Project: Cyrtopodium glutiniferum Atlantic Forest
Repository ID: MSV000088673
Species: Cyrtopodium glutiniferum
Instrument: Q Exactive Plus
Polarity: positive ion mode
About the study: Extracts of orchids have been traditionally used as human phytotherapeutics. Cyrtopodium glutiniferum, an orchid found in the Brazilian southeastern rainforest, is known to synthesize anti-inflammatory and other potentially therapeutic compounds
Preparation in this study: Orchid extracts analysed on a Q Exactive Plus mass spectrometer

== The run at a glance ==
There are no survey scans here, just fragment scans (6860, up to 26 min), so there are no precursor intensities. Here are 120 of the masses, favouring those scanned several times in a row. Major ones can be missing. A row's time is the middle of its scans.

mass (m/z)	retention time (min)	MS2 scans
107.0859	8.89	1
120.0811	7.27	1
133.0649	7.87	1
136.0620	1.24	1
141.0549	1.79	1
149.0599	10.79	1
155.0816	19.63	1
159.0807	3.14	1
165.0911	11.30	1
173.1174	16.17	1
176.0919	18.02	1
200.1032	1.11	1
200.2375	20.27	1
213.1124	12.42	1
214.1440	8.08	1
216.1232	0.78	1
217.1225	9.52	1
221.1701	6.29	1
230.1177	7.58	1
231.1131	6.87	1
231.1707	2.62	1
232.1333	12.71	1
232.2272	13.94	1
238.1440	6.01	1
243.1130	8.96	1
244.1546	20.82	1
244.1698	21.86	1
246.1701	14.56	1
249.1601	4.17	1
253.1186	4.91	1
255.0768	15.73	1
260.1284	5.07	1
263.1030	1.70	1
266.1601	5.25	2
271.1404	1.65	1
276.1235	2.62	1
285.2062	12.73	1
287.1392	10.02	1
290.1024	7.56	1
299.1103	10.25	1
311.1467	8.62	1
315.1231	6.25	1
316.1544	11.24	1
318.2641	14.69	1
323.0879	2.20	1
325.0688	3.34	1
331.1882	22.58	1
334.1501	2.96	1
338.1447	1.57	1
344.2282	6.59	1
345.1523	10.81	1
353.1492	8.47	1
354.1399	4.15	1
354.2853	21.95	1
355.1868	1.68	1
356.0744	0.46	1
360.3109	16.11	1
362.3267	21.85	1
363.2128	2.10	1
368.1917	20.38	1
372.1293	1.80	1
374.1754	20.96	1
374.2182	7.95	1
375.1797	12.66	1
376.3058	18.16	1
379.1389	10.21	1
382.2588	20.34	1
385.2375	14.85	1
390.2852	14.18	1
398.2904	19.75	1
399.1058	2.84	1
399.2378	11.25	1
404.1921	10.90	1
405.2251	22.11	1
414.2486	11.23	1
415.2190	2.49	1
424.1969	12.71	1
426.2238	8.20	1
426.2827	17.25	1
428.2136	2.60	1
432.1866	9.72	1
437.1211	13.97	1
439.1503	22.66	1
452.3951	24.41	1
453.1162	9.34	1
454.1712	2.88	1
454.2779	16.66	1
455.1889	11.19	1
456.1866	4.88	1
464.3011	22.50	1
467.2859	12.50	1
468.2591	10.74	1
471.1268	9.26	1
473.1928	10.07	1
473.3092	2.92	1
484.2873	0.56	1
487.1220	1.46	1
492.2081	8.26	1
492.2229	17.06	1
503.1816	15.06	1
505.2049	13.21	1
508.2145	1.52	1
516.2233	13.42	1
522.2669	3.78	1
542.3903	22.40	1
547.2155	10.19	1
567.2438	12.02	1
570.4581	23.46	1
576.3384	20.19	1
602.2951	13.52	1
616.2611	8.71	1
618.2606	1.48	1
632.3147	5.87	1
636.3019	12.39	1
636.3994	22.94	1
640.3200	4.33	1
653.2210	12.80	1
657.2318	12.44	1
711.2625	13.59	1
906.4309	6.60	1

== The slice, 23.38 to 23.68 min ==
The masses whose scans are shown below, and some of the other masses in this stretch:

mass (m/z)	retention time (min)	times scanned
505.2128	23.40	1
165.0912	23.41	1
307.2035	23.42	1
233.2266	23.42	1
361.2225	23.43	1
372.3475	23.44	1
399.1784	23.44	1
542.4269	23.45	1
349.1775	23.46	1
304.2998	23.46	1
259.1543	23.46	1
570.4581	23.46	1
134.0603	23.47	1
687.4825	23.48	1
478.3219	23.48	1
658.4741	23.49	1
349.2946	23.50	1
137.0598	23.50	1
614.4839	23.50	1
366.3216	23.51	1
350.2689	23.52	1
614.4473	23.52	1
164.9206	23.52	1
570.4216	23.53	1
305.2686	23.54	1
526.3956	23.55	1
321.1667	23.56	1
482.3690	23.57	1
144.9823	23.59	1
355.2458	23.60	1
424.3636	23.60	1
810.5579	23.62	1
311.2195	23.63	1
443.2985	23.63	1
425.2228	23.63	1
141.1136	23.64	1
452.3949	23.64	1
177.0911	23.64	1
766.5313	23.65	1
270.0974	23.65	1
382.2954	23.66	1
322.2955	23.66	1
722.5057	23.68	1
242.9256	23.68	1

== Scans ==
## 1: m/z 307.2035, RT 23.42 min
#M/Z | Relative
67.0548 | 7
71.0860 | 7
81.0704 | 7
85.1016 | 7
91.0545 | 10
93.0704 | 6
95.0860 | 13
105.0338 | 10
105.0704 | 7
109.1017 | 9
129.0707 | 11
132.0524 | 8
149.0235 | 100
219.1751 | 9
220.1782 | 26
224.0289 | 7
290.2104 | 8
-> The ion is C17H32KO2+. Another ion of the same compound would help confirm this. Some main peaks are unassigned, so the spectrum may be mixed.

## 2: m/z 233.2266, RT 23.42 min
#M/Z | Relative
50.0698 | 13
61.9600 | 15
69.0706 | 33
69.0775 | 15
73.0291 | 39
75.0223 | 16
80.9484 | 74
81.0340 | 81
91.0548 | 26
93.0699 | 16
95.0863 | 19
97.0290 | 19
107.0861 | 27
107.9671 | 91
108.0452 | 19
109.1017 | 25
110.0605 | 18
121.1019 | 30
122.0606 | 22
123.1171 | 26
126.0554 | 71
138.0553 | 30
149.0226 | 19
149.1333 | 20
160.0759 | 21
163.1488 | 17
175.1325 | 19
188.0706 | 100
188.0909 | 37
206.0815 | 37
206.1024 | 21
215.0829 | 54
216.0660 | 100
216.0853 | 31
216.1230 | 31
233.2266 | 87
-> Ion formula probably C17H29+. This spectrum alone may not be enough to confirm it. Some main peaks are unassigned, so the spectrum may be mixed.

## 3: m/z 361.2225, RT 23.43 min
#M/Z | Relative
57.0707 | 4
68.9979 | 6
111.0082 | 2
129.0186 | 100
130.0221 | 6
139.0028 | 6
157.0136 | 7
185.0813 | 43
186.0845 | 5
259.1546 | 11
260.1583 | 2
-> [M+H]+ of Tributyl citrate (C18H32O7); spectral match. CCCCOC(=O)CC(O)(CC(=O)OCCCC)C(=O)OCCCC

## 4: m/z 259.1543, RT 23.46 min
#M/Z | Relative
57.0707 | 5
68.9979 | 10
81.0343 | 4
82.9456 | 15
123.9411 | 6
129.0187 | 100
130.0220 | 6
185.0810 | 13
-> Likely formula C13H22O5 ([M+H]+, ion C13H23O5+). (p = 0.97).
Candidates for C13H22O5 [M+H]+, with the chance of each:
- dibutyl 3-oxopentanedioate, CCCCOC(=O)CC(=O)CC(=O)OCCCC 0.08
- dibutyl 2-acetylpropanedioate, CCCCOC(=O)C(C(C)=O)C(=O)OCCCC 0.08
- something else 0.84

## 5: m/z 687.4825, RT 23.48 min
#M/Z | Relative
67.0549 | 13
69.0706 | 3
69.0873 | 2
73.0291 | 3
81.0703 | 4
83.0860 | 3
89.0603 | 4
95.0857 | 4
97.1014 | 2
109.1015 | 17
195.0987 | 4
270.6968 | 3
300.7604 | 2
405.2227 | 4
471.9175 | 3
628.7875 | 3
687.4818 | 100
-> Ion formula probably C39H68NaO8+. (p = 0.61)

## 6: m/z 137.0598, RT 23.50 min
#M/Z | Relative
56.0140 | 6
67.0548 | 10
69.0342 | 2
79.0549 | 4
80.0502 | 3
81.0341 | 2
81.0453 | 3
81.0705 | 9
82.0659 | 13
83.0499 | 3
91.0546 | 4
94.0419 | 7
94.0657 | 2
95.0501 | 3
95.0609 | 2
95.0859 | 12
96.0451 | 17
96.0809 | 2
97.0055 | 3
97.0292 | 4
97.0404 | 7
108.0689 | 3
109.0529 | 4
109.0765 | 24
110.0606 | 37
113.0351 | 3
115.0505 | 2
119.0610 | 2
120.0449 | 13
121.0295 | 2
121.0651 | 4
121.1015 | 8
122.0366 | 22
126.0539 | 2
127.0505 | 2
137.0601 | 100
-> Ion formula probably C8H9O2+.

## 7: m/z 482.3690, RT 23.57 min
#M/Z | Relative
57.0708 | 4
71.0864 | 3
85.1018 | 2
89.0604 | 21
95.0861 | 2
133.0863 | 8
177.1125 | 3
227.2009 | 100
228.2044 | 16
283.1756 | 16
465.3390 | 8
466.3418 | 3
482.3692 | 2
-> Likely CCCCCCCCCCCC(=O)OCCOCCOCCOCCOCCOCCO or a close isomer (C24H48O8, [M+NH4]+). (p = 0.75) Class: Fatty Acyls.

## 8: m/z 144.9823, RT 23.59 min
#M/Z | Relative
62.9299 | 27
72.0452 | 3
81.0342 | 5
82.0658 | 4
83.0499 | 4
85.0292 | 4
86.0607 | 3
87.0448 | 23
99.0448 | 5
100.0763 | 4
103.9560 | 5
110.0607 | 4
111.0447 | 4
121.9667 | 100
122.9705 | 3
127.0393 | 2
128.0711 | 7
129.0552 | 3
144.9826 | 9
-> Likely inorganic or metal-containing ion. (p = 0.80)

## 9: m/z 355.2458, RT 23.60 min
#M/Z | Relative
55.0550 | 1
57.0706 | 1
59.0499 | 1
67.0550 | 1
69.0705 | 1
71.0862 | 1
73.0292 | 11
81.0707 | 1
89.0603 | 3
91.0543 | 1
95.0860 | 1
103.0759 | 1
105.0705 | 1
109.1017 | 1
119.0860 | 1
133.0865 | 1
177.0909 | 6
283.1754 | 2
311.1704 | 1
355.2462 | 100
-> Tentatively 2-[2-(2-hydroxyethoxy)ethoxy]ethyl dodecanoate, CCCCCCCCCCCC(=O)OCCOCCOCCO or a related isomer (C18H36O5, [M+Na]+). Another ion of the same compound would help confirm this. (p = 0.60)

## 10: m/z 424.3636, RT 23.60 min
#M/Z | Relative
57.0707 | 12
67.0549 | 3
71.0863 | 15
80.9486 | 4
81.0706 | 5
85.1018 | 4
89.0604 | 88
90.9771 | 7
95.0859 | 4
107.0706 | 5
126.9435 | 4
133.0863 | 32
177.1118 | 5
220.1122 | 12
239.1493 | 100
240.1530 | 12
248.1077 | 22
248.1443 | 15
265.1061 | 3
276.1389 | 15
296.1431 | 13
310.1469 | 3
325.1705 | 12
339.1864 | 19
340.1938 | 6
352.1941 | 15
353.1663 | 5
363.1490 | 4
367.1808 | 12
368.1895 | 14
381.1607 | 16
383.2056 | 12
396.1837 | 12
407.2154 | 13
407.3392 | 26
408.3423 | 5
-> Tentatively Laureth-5, CCCCCCCCCCCCOCCOCCOCCOCCOCCO or a related isomer (C22H46O6, [M+NH4]+). (p = 0.60)

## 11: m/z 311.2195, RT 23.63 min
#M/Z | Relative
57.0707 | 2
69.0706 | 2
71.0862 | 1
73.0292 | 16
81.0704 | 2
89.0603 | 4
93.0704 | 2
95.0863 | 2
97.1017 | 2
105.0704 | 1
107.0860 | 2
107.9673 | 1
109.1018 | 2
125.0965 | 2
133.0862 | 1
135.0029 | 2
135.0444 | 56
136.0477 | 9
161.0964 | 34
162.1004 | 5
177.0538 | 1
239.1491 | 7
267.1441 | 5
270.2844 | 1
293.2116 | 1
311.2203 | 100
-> Likely formula C16H32O4 ([M+Na]+, ion C16H32NaO4+).

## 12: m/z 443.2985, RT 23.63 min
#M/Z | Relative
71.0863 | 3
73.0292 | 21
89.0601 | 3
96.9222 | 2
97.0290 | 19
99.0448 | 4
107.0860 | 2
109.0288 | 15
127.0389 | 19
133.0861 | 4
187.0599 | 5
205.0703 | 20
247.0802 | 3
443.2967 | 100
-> Low-mass fragments fit 133.0861 C6H13O3+, 109.0288 C6H5O2+, 99.0448 C5H7O2+, 97.0290 C5H5O2+, 73.0292 C3H5O2+. Often a marker: 133.0861 (polyethylene glycol unit); isomers are possible.

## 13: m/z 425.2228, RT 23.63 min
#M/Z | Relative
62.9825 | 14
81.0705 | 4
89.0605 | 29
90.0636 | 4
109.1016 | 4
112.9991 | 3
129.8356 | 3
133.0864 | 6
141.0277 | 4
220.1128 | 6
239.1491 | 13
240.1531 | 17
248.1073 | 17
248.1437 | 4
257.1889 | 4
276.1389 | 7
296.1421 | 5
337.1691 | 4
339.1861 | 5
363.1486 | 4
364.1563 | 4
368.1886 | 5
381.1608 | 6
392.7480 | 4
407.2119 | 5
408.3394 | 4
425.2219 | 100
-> Low-mass fragments fit 133.0864 C6H13O3+, 109.1016 C8H13+, 89.0605 C4H9O2+, 81.0705 C6H9+. Often a marker: 133.0864 (polyethylene glycol unit), 89.0605 (polyethylene glycol unit); isomers are possible.

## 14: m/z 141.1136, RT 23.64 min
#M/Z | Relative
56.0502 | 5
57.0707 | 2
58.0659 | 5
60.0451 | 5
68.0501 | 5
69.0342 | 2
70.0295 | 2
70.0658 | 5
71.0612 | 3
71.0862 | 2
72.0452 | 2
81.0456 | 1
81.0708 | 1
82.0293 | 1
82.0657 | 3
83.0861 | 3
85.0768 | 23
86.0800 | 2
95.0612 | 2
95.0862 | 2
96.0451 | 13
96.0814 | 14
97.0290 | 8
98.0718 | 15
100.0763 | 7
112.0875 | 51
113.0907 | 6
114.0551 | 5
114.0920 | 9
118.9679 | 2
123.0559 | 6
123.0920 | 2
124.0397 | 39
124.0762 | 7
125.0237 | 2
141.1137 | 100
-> Likely formula C6H12N4 ([M+H]+, ion C6H13N4+).

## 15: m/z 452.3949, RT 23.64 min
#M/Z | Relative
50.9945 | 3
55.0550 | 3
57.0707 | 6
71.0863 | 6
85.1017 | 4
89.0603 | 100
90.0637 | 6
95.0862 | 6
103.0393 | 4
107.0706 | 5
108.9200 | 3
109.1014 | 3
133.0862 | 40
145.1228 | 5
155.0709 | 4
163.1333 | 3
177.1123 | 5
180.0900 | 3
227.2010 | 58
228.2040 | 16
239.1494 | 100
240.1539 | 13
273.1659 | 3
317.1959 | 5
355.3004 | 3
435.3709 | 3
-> Likely CCCCCCCCCCCCCCOCCOCCOCCOCCOCCO or a close isomer (C24H50O6, [M+NH4]+). (p = 0.72)

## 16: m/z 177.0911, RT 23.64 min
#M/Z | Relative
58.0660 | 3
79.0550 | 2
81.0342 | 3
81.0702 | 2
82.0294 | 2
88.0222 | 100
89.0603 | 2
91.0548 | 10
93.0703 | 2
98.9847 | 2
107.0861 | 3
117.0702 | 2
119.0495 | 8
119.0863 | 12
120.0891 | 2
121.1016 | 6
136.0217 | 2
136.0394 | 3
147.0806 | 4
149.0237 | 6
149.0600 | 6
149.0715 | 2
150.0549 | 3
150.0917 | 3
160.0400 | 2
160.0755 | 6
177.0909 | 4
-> The ion is C11H13O2+. Some main peaks are unassigned, so the spectrum may be mixed.

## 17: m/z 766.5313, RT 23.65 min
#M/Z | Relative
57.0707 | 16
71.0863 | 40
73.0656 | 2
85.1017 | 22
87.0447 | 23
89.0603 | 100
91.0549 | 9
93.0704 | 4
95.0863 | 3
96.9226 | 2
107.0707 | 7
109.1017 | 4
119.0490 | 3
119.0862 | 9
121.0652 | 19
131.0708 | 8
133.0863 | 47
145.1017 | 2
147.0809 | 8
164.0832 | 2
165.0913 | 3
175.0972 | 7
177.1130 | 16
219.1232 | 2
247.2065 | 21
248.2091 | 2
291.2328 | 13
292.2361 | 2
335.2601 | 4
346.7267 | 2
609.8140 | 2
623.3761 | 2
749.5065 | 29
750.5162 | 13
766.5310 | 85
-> Tentatively CCCCCCCCCc1ccc(OCCOCCOCCOCCOCCOCCOCCOCCOCCOCCOCCOCCO)cc1 or a related isomer (C39H72O13, [M+NH4]+). (p = 0.52).
Candidates for C39H72O13 [M+NH4]+, with the chance of each:
- CCCCCCCCCc1ccc(OCCOCCOCCOCCOCCOCCOCCOCCOCCOCCOCCOCCO)cc1 0.33
- CCCCCCC(C)(C)c1ccc(OCCOCCOCCOCCOCCOCCOCCOCCOCCOCCOCCOCCO)cc1 0.04
- something else 0.63

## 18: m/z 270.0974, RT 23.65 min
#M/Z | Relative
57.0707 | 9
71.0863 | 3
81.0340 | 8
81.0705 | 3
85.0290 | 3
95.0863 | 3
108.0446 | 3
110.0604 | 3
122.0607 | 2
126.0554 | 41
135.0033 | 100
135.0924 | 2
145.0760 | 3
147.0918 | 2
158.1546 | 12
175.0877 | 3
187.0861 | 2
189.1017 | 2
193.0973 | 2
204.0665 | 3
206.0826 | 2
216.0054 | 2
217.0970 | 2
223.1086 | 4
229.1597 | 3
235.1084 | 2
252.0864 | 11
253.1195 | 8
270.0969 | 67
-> Ion formula probably C12H16NO6+. This spectrum alone may not be enough to confirm it.

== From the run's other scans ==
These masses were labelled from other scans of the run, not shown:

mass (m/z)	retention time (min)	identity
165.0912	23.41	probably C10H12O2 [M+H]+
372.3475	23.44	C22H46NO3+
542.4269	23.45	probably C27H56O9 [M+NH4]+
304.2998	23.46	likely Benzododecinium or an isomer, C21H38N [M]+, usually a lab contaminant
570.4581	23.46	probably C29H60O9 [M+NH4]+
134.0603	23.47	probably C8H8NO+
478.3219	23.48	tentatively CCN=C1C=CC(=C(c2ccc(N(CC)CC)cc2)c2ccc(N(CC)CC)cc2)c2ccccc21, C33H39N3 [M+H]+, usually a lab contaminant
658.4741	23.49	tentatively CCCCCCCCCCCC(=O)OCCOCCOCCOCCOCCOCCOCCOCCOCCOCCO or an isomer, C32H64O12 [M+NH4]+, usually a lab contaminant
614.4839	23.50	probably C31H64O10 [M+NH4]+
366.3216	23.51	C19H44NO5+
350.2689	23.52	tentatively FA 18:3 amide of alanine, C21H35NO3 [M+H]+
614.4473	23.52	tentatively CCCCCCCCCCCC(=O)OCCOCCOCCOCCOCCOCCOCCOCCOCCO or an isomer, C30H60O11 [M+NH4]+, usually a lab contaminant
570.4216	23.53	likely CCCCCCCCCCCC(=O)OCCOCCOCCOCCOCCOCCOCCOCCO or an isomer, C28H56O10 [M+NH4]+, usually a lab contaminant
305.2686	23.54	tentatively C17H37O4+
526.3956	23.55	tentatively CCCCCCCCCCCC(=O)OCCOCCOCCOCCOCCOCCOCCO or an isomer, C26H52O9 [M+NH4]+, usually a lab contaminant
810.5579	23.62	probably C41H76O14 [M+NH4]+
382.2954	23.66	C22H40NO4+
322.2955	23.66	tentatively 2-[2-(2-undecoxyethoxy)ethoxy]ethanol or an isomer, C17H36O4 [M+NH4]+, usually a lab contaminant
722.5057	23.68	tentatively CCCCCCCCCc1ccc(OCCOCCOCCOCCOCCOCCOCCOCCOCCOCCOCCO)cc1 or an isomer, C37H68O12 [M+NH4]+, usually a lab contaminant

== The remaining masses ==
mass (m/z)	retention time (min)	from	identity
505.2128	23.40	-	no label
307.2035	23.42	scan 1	probably C17H32KO2+ (the spectrum may be mixed)
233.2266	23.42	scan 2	tentatively C17H29+ (the spectrum may be mixed)
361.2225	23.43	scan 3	putatively Tributyl citrate, C18H32O7 [M+H]+, usually a lab contaminant
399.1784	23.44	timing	probably [M+K]+ of the molecule that gives 361.2225 (putatively Tributyl citrate), usually a lab contaminant
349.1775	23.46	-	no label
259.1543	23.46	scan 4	probably C13H22O5 [M+H]+
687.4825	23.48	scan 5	tentatively C39H68NaO8+
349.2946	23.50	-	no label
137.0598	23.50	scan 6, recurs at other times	tentatively C8H9O2+ (perhaps background, or a peak's tail)
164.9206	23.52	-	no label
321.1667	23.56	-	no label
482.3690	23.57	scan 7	likely CCCCCCCCCCCC(=O)OCCOCCOCCOCCOCCOCCO or an isomer, C24H48O8 [M+NH4]+, usually a lab contaminant
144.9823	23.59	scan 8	probably an inorganic or metal-containing ion
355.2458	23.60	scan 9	tentatively 2-[2-(2-hydroxyethoxy)ethoxy]ethyl dodecanoate or an isomer, C18H36O5 [M+Na]+, usually a lab contaminant
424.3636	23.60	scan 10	tentatively Laureth-5 or an isomer, C22H46O6 [M+NH4]+, usually a lab contaminant
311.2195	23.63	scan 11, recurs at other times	probably C16H32O4 [M+Na]+ (perhaps background, or a peak's tail)
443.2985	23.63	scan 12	no label
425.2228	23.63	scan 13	no label
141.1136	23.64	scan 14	probably C6H12N4 [M+H]+
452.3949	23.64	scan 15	likely CCCCCCCCCCCCCCOCCOCCOCCOCCOCCO or an isomer, C24H50O6 [M+NH4]+, usually a lab contaminant
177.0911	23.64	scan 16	probably C11H13O2+ (the spectrum may be mixed)
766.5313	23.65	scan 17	tentatively CCCCCCCCCc1ccc(OCCOCCOCCOCCOCCOCCOCCOCCOCCOCCOCCOCCO)cc1 or an isomer, C39H72O13 [M+NH4]+, usually a lab contaminant
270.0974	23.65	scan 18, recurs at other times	tentatively C12H16NO6+ (perhaps background, or a peak's tail)
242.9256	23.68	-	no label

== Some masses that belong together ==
- At 23.43 min, 2 masses probably come from one molecule, putatively Tributyl citrate (C18H32O7), usually a lab contaminant: 361.2225 [M+H]+ and 399.1784 [M+K]+.